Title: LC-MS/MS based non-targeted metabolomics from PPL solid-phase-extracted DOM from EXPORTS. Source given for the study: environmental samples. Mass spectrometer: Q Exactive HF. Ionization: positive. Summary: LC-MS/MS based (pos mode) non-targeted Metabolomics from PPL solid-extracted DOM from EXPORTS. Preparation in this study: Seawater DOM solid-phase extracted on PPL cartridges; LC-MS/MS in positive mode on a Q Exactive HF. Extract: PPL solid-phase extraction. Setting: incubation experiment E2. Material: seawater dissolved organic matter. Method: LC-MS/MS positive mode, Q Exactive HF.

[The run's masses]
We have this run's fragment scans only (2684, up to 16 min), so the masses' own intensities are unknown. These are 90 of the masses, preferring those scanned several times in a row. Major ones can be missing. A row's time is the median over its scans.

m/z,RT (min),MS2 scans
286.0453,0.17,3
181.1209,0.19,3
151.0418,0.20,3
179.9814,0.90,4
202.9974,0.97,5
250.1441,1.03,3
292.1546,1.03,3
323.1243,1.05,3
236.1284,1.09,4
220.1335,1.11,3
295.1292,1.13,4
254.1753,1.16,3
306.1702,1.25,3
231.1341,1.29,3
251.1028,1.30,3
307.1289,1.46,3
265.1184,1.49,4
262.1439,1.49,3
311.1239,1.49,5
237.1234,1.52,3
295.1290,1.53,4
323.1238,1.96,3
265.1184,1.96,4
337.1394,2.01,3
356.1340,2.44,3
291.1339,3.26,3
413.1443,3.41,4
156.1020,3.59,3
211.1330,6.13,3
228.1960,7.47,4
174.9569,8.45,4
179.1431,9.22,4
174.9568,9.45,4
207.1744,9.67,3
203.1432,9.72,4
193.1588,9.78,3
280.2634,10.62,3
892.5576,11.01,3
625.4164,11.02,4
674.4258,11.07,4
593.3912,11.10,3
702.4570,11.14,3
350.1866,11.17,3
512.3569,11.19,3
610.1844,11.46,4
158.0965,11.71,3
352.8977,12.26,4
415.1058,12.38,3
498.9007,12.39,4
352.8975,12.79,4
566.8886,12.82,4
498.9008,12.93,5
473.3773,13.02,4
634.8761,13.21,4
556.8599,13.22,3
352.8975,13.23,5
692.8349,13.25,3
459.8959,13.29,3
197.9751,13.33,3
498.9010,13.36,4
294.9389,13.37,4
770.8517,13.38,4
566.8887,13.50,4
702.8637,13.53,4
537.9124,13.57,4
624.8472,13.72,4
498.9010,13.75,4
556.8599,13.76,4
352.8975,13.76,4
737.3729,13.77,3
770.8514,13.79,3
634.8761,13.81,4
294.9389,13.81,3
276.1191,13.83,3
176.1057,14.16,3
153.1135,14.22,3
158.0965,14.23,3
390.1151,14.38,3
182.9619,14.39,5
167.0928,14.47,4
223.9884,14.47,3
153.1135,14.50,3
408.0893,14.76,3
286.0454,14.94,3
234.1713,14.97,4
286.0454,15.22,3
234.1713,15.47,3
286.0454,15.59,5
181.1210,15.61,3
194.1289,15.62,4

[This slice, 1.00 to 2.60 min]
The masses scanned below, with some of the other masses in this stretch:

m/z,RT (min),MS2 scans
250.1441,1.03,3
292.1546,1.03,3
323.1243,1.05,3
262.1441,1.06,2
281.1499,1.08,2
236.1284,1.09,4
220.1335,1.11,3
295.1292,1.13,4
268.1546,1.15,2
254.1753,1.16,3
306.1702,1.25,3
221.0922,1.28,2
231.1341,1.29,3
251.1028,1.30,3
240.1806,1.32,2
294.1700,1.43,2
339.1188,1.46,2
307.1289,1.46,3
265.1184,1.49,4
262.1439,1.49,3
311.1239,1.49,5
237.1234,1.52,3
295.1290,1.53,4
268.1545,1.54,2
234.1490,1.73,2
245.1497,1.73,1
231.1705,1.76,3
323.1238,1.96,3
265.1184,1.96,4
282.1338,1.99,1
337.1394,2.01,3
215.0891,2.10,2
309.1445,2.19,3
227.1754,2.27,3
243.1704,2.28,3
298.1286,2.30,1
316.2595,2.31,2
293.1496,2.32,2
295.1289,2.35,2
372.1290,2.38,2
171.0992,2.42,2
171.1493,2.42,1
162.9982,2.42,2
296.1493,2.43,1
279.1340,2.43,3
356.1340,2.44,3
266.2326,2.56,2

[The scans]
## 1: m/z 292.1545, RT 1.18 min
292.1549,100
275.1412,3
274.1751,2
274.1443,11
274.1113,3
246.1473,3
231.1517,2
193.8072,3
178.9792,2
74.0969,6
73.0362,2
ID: The ion is C16H22NO4+.

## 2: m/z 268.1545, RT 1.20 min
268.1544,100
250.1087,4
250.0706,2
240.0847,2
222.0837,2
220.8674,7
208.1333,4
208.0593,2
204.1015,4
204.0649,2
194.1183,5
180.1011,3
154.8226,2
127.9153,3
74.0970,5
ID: The ion is C14H22NO4+. A better scan would help confirm this.

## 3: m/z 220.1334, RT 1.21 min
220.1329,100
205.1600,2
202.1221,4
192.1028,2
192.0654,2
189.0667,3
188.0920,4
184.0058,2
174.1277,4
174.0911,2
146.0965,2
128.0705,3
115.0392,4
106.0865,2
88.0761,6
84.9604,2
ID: C13H18NO2+; most likely C13H17NO2 as [M+H]+. No structure assigned.

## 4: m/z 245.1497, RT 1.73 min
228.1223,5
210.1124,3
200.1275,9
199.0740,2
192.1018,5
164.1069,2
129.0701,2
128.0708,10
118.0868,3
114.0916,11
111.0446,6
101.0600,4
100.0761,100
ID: C11H21N2O4+; most likely C11H20N2O4 as [M+H]+. No structure assigned.
Peak assignments: 100.0761: C5H10NO+ (loss of C6H11NO3); 111.0446: C6H7O2+ (loss of C5H14N2O2); 114.0916: C6H12NO+ (loss of C5H9NO3); 128.0708: C6H10NO2+ (loss of C5H11NO2); 192.1018: C11H14NO2+ (loss of 2 H2O + NH3)

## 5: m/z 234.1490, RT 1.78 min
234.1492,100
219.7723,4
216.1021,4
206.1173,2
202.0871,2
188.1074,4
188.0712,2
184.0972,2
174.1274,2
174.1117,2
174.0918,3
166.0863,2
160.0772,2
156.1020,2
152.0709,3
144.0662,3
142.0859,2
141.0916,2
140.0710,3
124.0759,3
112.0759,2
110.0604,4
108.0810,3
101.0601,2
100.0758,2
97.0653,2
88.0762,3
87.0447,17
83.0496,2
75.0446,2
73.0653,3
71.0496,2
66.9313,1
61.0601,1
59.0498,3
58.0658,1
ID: Best ion formula, uncertain: C14H20NO2+.
Peak assignments: 58.0658: C3H8N+ (loss of C11H12O2); 59.0498: C3H7O+ (loss of C11H13NO); 71.0496: C4H7O+ (loss of C10H13NO); 73.0653: C4H9O+ (loss of C10H11NO); 75.0446: C3H7O2+ (loss of C11H13N); 83.0496: C5H7O+ (loss of C9H13NO); 87.0447: C4H7O2+ (loss of C10H13N); 88.0762: C4H10NO+ (loss of C10H10O); 97.0653: C6H9O+ (loss of C8H11NO); 100.0758: C5H10NO+ (loss of C9H10O); 101.0601: C5H9O2+ (loss of C9H11N); 108.0810: C7H10N+ (loss of C7H10O2); 110.0604: C6H8NO+ (loss of C8H12O); 112.0759: C6H10NO+ (loss of C8H10O); 124.0759: C7H10NO+ (loss of C7H10O); 140.0710: C7H10NO2+ (loss of C7H10); 141.0916: C8H13O2+ (loss of C6H7N); 142.0859: C7H12NO2+ (loss of C7H8); 152.0709: C8H10NO2+ (loss of C6H10); 156.1020: C8H14NO2+ (loss of C6H6); 166.0863: C9H12NO2+ (loss of C5H8); 174.0918: C11H12NO+ (loss of C3H8O); 174.1274: C12H16N+ (loss of C2H4O2); 188.1074: C12H14NO+ (loss of C2H6O); 206.1173: C12H16NO2+ (loss of C2H4); 234.1492: precursor

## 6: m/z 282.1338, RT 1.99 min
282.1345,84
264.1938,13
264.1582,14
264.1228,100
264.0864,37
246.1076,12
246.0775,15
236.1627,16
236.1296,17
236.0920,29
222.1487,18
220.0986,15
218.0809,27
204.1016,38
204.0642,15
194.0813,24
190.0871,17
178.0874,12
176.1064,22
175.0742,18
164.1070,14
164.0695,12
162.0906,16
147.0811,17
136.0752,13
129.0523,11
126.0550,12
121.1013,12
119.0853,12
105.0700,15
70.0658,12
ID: The ion is C14H20NO5+.

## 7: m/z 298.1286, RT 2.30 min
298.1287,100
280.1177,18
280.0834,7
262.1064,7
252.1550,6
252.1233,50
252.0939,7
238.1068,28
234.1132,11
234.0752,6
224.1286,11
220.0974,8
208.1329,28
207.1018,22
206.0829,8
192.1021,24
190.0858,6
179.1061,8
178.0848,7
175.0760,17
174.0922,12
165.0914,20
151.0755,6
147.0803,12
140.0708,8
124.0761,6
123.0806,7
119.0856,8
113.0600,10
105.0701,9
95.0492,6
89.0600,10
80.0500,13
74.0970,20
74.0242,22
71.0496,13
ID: C14H20NO6+; most likely C14H19NO6 as [M+H]+. No structure assigned. Class: Carboxylic acids and derivatives.
Peak assignments: 71.0496: C4H7O+; 74.0242: C2H4NO2+; 74.0970: C4H12N+; 80.0500: C5H6N+; 89.0600: C4H9O2+; 95.0492: C6H7O+; 105.0701: C8H9+ (loss of C6H11NO6); 113.0600: C6H9O2+ (loss of C8H11NO4); 119.0856: C9H11+ (loss of C5H9NO6); 123.0806: C8H11O+ (loss of C6H9NO5); 124.0761: C7H10NO+ (loss of C7H10O5); 140.0708: C7H10NO2+ (loss of C7H10O4); 147.0803: C10H11O+ (loss of C4H9NO5); 151.0755: C9H11O2+ (loss of C5H9NO4); 165.0914: C10H13O2+ (loss of C4H7NO4); 174.0922: C11H12NO+ (loss of C3H8O5); 175.0760: C11H11O2+ (loss of C3H9NO4); 192.1021: C11H14NO2+ (loss of C3H6O4); 207.1018: C12H15O3+ (loss of C2H5NO3); 208.1329: C12H18NO2+ (loss of C2H2O4); 220.0974: C12H14NO3+ (loss of C2H6O3); 224.1286: C12H18NO3+ (loss of C2H2O3); 234.1132: C13H16NO3+ (loss of CH2O2 + H2O); 252.1233: C13H18NO4+ (loss of CH2O2); 298.1287: precursor

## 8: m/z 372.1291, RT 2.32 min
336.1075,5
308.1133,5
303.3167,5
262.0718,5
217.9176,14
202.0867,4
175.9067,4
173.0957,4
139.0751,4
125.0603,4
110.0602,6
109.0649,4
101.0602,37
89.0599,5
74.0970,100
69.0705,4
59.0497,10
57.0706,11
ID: Best ion formula, uncertain: C16H22NO9+.
Peak assignments: 57.0706: C4H9+; 59.0497: C3H7O+; 74.0970: C4H12N+; 89.0599: C4H9O2+; 101.0602: C5H9O2+; 110.0602: C6H8NO+; 139.0751: C8H11O2+; 173.0957: C12H13O+ (loss of C4H9NO8); 262.0718: C13H12NO5+; 308.1133: C15H18NO6+ (loss of CH2O2 + H2O)

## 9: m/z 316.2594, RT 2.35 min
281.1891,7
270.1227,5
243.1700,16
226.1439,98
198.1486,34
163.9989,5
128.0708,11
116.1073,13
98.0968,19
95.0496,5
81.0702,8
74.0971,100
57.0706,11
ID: Best ion formula, uncertain: C16H34N3O3+. Another ion of the same compound would help confirm this.
Peak assignments: 57.0706: C4H9+; 74.0971: C4H12N+; 81.0702: C6H9+; 95.0496: C6H7O+; 98.0968: C6H12N+; 116.1073: C6H14NO+; 128.0708: C6H10NO2+ (loss of C10H24N2O); 198.1486: C11H20NO2+ (loss of C5H14N2O)

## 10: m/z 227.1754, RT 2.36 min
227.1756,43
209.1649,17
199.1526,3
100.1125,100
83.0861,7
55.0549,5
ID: [M+H]+ of C12H22N2O2; best candidate, uncertain: 1,8-diazacyclotetradecane-2,7-dione, O=C1CCCCC(=O)NCCCCCCN1.
Ranked candidates for C12H22N2O2 [M+H]+: 63% 1,8-diazacyclotetradecane-2,7-dione, O=C1CCCCC(=O)NCCCCCCN1; 37% none of these
Peak assignments: 55.0549: C4H7+ (loss of C8H16N2O2); 83.0861: C6H11+ (loss of C6H12N2O2); 100.1125: C6H14N+ (loss of C6H9NO2); 209.1649: C12H21N2O+ (loss of H2O); 227.1756: precursor

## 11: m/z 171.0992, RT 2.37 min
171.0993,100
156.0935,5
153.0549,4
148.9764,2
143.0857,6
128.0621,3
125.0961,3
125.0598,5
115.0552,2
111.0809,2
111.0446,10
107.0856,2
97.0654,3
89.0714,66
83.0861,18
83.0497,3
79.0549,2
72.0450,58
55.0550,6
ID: By mass alone: 125.0598 C7H9O2+, 111.0446 C6H7O2+, 97.0654 C6H9O+. No formula scored well. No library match.

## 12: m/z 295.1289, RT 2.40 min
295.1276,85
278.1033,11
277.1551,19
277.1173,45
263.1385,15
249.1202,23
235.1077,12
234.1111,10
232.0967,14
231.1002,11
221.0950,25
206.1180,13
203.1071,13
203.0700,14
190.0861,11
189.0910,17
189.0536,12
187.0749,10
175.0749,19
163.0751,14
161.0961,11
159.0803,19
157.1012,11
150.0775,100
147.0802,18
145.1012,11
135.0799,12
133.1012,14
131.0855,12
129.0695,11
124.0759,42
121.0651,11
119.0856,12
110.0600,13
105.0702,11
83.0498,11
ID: Precursor loses NH3 to 278.1033, C2H4O2 to 235.1077. By mass alone: 161.0961 C11H13O+, 157.1012 C12H13+, 150.0775 C6H8N5+, 145.1012 C11H13+, 133.1012 C10H13+, 131.0855 C10H11+, 124.0759 C7H10NO+, 121.0651 C8H9O+, 119.0856 C9H11+, 110.0600 C6H8NO+, 105.0702 C8H9+, 83.0498 C5H7O+. No formula scored well. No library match.

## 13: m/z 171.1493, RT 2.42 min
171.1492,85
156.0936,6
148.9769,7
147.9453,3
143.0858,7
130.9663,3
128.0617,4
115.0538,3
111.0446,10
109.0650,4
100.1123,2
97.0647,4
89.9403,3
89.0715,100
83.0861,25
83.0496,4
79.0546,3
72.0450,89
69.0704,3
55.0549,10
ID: C9H19N2O+; most likely C9H18N2O as [M+H]+. No structure assigned.
Ranked candidates for C9H18N2O [M+H]+: 14% 3-Cyclohexyl-1,1-dimethylurea, CN(C)C(=O)NC1CCCCC1; 86% none of these
Peak assignments: 55.0549: C4H7+ (loss of C5H12N2O); 72.0450: C3H6NO+ (loss of C6H13N); 83.0496: C5H7O+ (loss of C4H12N2); 83.0861: C6H11+ (loss of C3H8N2O); 89.0715: C3H9N2O+ (loss of C6H10); 97.0647: C6H9O+ (loss of C3H10N2); 171.1492: precursor

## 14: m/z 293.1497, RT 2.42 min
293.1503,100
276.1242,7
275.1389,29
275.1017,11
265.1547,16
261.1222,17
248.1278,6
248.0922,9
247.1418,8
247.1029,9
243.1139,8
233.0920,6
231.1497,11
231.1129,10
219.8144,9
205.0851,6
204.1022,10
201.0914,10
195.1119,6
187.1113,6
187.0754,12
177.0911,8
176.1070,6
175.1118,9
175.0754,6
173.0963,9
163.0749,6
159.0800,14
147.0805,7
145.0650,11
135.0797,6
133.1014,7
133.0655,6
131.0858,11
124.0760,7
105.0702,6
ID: Best ion formula, uncertain: C15H21N2O4+.
Peak assignments: 105.0702: C8H9+ (loss of C7H12N2O4); 124.0760: C7H10NO+ (loss of C8H11NO3); 131.0858: C10H11+ (loss of C5H10N2O4); 133.0655: C9H9O+ (loss of C6H12N2O3); 133.1014: C10H13+ (loss of C5H8N2O4); 145.0650: C10H9O+ (loss of C5H12N2O3); 147.0805: C10H11O+ (loss of C5H10N2O3); 159.0800: C11H11O+ (loss of C4H10N2O3); 163.0749: C10H11O2+ (loss of C5H10N2O2); 173.0963: C12H13O+ (loss of C3H8N2O3); 175.0754: C11H11O2+ (loss of C4H10N2O2); 175.1118: C12H15O+ (loss of C3H6N2O3); 176.1070: C11H14NO+ (loss of C4H7NO3); 177.0911: C11H13O2+ (loss of C4H8N2O2); 187.0754: C12H11O2+ (loss of C3H10N2O2); 201.0914: C13H13O2+ (loss of C2H8N2O2); 204.1022: C12H14NO2+ (loss of C3H7NO2); 231.1129: C13H15N2O2+ (loss of C2H6O2); 231.1497: C14H19N2O+ (loss of CH2O3); 233.0920: C12H13N2O3+ (loss of C3H8O); 243.1139: C14H15N2O2+; 248.0922: C13H14NO4+ (loss of C2H7N); 265.1547: C14H21N2O3+ (loss of CO); 275.1389: C15H19N2O3+ (loss of H2O); 276.1242: C15H18NO4+ (loss of NH3); 293.1503: precursor

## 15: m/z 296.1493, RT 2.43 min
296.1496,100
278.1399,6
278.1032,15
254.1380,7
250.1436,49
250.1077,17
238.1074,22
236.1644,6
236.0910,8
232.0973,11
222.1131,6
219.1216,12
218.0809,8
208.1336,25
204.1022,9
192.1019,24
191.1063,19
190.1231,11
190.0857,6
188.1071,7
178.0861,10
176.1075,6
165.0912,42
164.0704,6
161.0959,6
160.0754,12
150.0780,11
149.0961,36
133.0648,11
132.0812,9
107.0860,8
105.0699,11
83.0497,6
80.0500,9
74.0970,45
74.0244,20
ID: C15H22NO5+; most likely C15H21NO5 as [M+H]+. No structure assigned.
Peak assignments: 74.0244: C2H4NO2+; 74.0970: C4H12N+; 80.0500: C5H6N+; 83.0497: C5H7O+; 105.0699: C8H9+ (loss of C7H13NO5); 107.0860: C8H11+ (loss of C7H11NO5); 132.0812: C9H10N+ (loss of C6H12O5); 133.0648: C9H9O+ (loss of C6H13NO4); 149.0961: C10H13O+ (loss of C5H9NO4); 160.0754: C10H10NO+ (loss of C5H12O4); 161.0959: C11H13O+ (loss of C4H9NO4); 164.0704: C9H10NO2+ (loss of C6H12O3); 165.0912: C10H13O2+ (loss of C5H9NO3); 176.1075: C11H14NO+ (loss of C4H8O4); 178.0861: C10H12NO2+ (loss of C5H10O3); 188.1071: C12H14NO+ (loss of C3H8O4); 190.1231: C12H16NO+ (loss of C3H6O4); 191.1063: C12H15O2+ (loss of C3H7NO3); 192.1019: C11H14NO2+ (loss of C4H8O3); 204.1022: C12H14NO2+ (loss of C3H8O3); 208.1336: C12H18NO2+ (loss of C3H4O3); 218.0809: C12H12NO3+; 222.1131: C12H16NO3+ (loss of C3H6O2); 232.0973: C13H14NO3+; 238.1074: C12H16NO4+ (loss of C3H6O); 250.1077: C13H16NO4+ (loss of C2H6O); 250.1436: C14H20NO3+ (loss of CH2O2); 278.1399: C15H20NO4+ (loss of H2O); 296.1496: precursor

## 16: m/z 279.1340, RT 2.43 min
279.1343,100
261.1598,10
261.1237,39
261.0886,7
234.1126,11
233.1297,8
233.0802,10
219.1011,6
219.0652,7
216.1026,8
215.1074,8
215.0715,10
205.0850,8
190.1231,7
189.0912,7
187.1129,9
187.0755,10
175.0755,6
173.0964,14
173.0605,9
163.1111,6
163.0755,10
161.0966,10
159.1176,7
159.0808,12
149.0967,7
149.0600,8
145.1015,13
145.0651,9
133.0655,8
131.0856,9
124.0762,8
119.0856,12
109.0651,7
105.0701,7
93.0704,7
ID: Best ion formula, uncertain: C14H19N2O4+. A better scan would help confirm this.
Peak assignments: 93.0704: C7H9+ (loss of C7H10N2O4); 105.0701: C8H9+ (loss of C6H10N2O4); 109.0651: C7H9O+ (loss of C7H10N2O3); 119.0856: C9H11+ (loss of C5H8N2O4); 124.0762: C7H10NO+ (loss of C7H9NO3); 131.0856: C10H11+ (loss of C4H8N2O4); 133.0655: C9H9O+ (loss of C5H10N2O3); 145.0651: C10H9O+ (loss of C4H10N2O3); 145.1015: C11H13+ (loss of C3H6N2O4); 149.0600: C9H9O2+ (loss of C5H10N2O2); 149.0967: C10H13O+ (loss of C4H6N2O3); 159.0808: C11H11O+ (loss of C3H8N2O3); 159.1176: C12H15+ (loss of C2H4N2O4); 161.0966: C11H13O+ (loss of C3H6N2O3); 163.0755: C10H11O2+ (loss of C4H8N2O2); 173.0605: C11H9O2+ (loss of C3H10N2O2); 173.0964: C12H13O+ (loss of C2H6N2O3); 175.0755: C11H11O2+ (loss of C3H8N2O2); 187.0755: C12H11O2+ (loss of C2H8N2O2); 187.1129: C13H15O+ (loss of CH4N2O3); 189.0912: C12H13O2+ (loss of C2H6N2O2); 190.1231: C12H16NO+ (loss of C2H3NO3); 215.0715: C13H11O3+; 216.1026: C13H14NO2+ (loss of CH5NO2); 219.0652: C12H11O4+ (loss of C2H8N2); 233.1297: C13H17N2O2+ (loss of CH2O2); 234.1126: C13H16NO3+ (loss of CH3NO); 261.1237: C14H17N2O3+ (loss of H2O); 279.1343: precursor

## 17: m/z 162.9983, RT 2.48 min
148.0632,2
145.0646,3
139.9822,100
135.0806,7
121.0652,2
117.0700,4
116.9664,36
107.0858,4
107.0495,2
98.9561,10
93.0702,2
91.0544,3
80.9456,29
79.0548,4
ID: Likely inorganic or metal-containing ion. A better scan would help confirm this.

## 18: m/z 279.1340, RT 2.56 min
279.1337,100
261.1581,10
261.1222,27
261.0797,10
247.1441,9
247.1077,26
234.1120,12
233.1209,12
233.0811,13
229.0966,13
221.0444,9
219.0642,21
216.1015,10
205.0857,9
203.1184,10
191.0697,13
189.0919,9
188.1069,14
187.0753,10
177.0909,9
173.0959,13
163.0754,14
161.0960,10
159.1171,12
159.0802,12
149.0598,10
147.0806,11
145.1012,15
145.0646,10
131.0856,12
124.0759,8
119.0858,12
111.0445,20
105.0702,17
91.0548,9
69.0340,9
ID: Best ion formula, uncertain: C14H19N2O4+.
Peak assignments: 69.0340: C4H5O+; 91.0548: C7H7+ (loss of C7H12N2O4); 105.0702: C8H9+ (loss of C6H10N2O4); 111.0445: C6H7O2+ (loss of C8H12N2O2); 119.0858: C9H11+ (loss of C5H8N2O4); 124.0759: C7H10NO+ (loss of C7H9NO3); 131.0856: C10H11+ (loss of C4H8N2O4); 145.0646: C10H9O+ (loss of C4H10N2O3); 145.1012: C11H13+ (loss of C3H6N2O4); 147.0806: C10H11O+ (loss of C4H8N2O3); 149.0598: C9H9O2+ (loss of C5H10N2O2); 159.0802: C11H11O+ (loss of C3H8N2O3); 159.1171: C12H15+ (loss of C2H4N2O4); 161.0960: C11H13O+ (loss of C3H6N2O3); 163.0754: C10H11O2+ (loss of C4H8N2O2); 173.0959: C12H13O+ (loss of C2H6N2O3); 177.0909: C11H13O2+ (loss of C3H6N2O2); 187.0753: C12H11O2+ (loss of C2H8N2O2); 188.1069: C12H14NO+ (loss of C2H5NO3); 189.0919: C12H13O2+ (loss of C2H6N2O2); 203.1184: C12H15N2O+ (loss of C2H4O3); 205.0857: C12H13O3+ (loss of C2H6N2O); 233.0811: C13H13O4+ (loss of CH6N2); 247.1077: C13H15N2O3+ (loss of CH4O); 279.1337: precursor

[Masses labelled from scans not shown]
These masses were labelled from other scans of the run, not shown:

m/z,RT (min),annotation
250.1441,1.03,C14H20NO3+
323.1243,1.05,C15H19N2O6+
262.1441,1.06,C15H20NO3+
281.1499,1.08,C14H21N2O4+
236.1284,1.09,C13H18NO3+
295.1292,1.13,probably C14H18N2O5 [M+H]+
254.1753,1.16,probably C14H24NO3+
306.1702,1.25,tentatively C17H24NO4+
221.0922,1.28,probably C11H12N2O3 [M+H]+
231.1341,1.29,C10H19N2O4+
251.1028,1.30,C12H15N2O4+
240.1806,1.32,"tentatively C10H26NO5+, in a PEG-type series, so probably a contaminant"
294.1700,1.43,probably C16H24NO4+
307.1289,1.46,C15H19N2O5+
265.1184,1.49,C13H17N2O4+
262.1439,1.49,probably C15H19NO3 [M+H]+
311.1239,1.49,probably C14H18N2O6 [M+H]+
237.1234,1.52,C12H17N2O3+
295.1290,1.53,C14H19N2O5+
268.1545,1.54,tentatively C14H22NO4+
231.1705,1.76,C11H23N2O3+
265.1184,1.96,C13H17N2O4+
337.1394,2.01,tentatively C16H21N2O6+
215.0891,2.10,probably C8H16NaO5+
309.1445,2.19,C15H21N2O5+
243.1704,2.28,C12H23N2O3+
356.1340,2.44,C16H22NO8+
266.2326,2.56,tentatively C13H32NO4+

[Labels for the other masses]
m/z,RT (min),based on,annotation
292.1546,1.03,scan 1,probably C16H22NO4+
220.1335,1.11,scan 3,probably C13H17NO2 [M+H]+
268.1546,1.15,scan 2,probably C14H22NO4+
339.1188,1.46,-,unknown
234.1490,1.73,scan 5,tentatively C14H20NO2+
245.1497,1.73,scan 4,probably C11H20N2O4 [M+H]+
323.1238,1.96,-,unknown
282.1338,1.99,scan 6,probably C14H20NO5+
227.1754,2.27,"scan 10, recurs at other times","tentatively 1,8-diazacyclotetradecane-2,7-dione, C12H22N2O2 [M+H]+, usually a lab contaminant (perhaps background, or a peak's tail)"
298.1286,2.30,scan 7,probably C14H19NO6 [M+H]+
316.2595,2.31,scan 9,tentatively C16H34N3O3+
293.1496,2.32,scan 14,tentatively C15H21N2O4+
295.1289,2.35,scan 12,unknown
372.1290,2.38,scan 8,tentatively C16H22NO9+
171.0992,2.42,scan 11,unknown
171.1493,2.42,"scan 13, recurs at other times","probably C9H18N2O [M+H]+ (perhaps background, or a peak's tail)"
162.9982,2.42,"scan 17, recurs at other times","probably an inorganic or metal-containing ion (perhaps background, or a peak's tail)"
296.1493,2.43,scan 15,probably C15H21NO5 [M+H]+
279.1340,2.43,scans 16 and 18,tentatively C14H19N2O4+